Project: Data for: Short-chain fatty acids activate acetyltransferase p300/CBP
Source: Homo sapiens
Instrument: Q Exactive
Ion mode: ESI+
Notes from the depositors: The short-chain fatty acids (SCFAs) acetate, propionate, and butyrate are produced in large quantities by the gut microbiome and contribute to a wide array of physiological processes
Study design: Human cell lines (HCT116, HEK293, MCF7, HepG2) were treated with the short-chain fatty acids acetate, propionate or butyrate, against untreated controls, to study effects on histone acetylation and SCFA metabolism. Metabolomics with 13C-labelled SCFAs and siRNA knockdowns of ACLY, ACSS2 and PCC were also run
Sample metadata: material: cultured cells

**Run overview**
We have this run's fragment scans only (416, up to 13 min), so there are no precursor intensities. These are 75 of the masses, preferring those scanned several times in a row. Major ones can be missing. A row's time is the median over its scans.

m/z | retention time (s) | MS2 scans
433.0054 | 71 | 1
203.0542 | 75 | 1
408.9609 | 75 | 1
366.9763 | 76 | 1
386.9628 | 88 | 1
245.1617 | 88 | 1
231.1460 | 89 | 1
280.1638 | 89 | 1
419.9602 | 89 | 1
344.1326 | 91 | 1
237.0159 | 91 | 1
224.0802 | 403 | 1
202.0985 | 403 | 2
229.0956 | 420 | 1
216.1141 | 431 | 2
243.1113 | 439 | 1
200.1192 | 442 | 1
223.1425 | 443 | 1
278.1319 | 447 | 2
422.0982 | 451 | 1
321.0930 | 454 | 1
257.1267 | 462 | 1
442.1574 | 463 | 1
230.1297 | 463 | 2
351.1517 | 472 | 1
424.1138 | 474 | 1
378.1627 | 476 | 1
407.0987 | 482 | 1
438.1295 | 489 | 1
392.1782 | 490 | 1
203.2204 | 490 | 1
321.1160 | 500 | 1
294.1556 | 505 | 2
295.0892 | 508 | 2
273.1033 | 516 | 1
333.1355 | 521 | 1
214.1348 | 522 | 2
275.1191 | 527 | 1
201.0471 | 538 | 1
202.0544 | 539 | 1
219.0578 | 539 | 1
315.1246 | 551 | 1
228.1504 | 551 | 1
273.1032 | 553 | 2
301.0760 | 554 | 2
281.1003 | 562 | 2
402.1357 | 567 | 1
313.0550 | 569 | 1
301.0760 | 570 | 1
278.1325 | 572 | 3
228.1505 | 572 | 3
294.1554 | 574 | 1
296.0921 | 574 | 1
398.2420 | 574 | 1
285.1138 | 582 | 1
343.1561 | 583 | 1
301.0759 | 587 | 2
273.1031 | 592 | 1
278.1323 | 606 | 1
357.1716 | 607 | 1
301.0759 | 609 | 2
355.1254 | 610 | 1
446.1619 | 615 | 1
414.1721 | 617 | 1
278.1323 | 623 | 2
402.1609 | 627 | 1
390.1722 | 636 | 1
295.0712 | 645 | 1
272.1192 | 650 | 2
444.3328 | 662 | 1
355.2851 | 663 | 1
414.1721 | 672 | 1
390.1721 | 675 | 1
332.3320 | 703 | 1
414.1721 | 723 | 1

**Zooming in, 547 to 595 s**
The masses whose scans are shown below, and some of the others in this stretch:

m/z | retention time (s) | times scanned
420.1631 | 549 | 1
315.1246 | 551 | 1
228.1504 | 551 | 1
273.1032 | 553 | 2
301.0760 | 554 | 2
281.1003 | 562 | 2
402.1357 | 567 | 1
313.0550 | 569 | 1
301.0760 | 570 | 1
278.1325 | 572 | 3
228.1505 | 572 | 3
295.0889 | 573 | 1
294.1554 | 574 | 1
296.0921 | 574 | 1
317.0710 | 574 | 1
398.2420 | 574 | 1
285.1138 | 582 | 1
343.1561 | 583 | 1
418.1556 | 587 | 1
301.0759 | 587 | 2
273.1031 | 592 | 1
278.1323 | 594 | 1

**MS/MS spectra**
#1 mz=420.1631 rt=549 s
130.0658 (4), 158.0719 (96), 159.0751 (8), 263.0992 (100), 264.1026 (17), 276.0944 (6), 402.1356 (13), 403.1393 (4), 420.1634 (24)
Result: Tentative formulas, best first: C20H27ClN5OS+, score 0.13. Fragments with one fitting formula: 158.0719 C9H8N3+.

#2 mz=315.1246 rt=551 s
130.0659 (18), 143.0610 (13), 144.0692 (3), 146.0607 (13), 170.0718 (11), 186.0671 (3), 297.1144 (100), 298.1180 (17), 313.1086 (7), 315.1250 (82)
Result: Ion C19H15N4O+, likely [M+H]+ of C19H14N4O; structure open.
Candidates for C19H14N4O [M+H]+, with the chance of each: O=C(NNc1ccc2ccccc2n1)c1ccc2ccccc2n1 (in silico) (0.16); something else (0.84)
Annotated peaks: 315.1250 = precursor; 297.1144 = C19H13N4+ (H2O lost); 170.0718 = C10H8N3+; 146.0607 = C9H8NO+; 143.0610 = C9H7N2+; 130.0659 = C9H8N+

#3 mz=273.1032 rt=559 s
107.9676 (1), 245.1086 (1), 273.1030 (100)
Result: Ion C18H13N2O+, likely [M+H]+ of C18H12N2O; structure open. This scan alone may not settle the call.
Candidates for C18H12N2O [M+H]+, with the chance of each: C#Cc1ccccc1NC(=O)c1ccc2ccccc2n1 (in silico) (0.12); something else (0.88)
Annotated peaks: 273.1030 = precursor; 245.1086 = C17H13N2+ (CO lost)

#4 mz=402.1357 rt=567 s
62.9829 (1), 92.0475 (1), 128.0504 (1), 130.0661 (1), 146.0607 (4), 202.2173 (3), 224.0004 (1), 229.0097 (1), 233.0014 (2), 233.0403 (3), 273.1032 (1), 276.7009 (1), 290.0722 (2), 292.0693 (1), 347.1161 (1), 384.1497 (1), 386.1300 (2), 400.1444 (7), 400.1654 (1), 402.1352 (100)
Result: Fragments with one fitting formula: 130.0661 C9H8N+, 128.0504 C9H6N+.

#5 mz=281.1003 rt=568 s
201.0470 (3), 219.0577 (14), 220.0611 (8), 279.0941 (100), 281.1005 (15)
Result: Ion formula C12H18NaO6+; adduct and structure open. This ion alone may not settle the call.

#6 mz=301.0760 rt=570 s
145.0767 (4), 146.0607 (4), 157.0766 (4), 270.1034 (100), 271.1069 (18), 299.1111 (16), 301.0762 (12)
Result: Best ion formula, uncertain: C18H15NaOP+. This ion alone may not settle the call.

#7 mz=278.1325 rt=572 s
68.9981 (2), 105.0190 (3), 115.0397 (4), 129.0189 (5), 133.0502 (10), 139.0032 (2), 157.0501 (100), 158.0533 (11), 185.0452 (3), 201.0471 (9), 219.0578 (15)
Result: Likely Triethyl citrate, CCOC(=O)CC(O)(CC(=O)OCC)C(=O)OCC (C12H20O7, [M+H]+). Class: Carboxylic acids and derivatives. The selected precursor is its M+1 isotope peak.

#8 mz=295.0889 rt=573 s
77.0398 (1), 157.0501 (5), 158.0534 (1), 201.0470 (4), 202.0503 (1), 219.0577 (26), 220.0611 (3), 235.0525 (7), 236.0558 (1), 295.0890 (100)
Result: Likely O=P(Oc1ccccc1)(c1ccccc1)c1ccccc1 (C18H15O2P, [M+H]+).
Candidates for C18H15O2P [M+H]+, with the chance of each: O=P(Oc1ccccc1)(c1ccccc1)c1ccccc1 (0.74); something else (0.26)
Annotated peaks: 295.0890 = precursor; 219.0577 = C12H12O2P+ (C6H4 lost)

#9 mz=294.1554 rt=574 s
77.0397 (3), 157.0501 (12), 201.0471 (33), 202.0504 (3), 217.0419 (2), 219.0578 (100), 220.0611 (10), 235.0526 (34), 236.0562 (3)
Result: Ion formula C12H24NO7+; adduct and structure open. Much of the strong signal is not assigned to this ion.

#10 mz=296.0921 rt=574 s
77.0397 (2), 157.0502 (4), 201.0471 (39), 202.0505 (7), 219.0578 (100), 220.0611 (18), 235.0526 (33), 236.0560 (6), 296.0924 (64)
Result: Tentatively O=P(Oc1ccccc1)(c1ccccc1)c1ccccc1 (C18H15O2P, [M+H]+). The selected precursor is its M+1 isotope peak.

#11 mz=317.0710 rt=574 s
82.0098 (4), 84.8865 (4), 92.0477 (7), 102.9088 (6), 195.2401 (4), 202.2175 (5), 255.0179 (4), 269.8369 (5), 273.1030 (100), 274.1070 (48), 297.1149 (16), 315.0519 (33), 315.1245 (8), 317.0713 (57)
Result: Appears at about the same time as scan 8, and together they fit one molecule, C18H15O2P, as [M+H]+ there and [M+Na]+ here. That would make the ion C18H15NaO2P+.

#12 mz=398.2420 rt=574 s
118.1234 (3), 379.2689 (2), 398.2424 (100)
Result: Tentatively CC(C)(C)C(=O)Nc1cc(NC(=O)C(C)(C)C)cc(NC(=O)C(C)(C)C)c1 (C21H33N3O3, [M+Na]+). This ion alone may not settle the call.
Annotated peaks: 398.2424 = precursor; 118.1234 = C6H16NO+

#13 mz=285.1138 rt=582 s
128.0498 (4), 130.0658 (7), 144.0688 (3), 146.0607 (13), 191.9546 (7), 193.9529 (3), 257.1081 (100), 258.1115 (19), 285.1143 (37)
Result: Best ion formula, uncertain: C18H13N4+.

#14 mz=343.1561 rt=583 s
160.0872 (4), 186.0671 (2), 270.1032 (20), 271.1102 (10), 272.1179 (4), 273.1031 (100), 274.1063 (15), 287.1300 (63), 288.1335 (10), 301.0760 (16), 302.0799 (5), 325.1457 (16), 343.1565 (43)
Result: Tentative formulas, best first: C21H19N4O+, score 0.21. Losses from the precursor: H2O to 325.1457.

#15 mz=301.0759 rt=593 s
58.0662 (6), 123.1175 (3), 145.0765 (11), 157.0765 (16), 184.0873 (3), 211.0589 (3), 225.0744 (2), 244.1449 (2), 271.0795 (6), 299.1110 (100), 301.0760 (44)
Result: Best ion formula, uncertain: C18H15NaOP+. This ion alone may not settle the call.

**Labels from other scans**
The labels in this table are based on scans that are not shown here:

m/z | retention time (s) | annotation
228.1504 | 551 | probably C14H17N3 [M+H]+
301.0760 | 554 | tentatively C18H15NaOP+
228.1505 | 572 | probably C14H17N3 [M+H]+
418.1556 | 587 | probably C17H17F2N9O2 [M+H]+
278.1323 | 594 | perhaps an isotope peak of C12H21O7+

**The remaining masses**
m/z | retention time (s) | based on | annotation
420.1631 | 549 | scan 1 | unknown
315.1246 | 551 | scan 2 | probably C19H14N4O [M+H]+
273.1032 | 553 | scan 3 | probably C18H12N2O [M+H]+
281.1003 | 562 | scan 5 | probably C12H18NaO6+
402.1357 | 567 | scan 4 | unknown
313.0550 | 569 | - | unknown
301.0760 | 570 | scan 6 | tentatively C18H15NaOP+
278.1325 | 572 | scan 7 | perhaps an isotope peak of C12H21O7+
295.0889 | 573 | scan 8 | likely O=P(Oc1ccccc1)(c1ccccc1)c1ccccc1, C18H15O2P [M+H]+, usually a lab contaminant
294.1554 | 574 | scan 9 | probably C12H24NO7+ (the spectrum may be mixed)
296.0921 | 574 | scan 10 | perhaps an isotope peak of C18H16O2P+
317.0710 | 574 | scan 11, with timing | probably [M+Na]+ of the molecule that gives 295.0889 (likely O=P(Oc1ccccc1)(c1ccccc1)c1ccccc1), usually a lab contaminant
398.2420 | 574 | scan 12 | tentatively CC(C)(C)C(=O)Nc1cc(NC(=O)C(C)(C)C)cc(NC(=O)C(C)(C)C)c1, C21H33N3O3 [M+Na]+, usually a lab contaminant
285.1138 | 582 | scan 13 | tentatively C18H13N4+
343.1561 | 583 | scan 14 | unknown
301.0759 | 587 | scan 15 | tentatively C18H15NaOP+
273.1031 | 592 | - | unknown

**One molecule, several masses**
- At 573 s, 2 masses probably come from one molecule, likely O=P(Oc1ccccc1)(c1ccccc1)c1ccccc1 (C18H15O2P), usually a lab contaminant: 295.0889 [M+H]+ and 317.0710 [M+Na]+.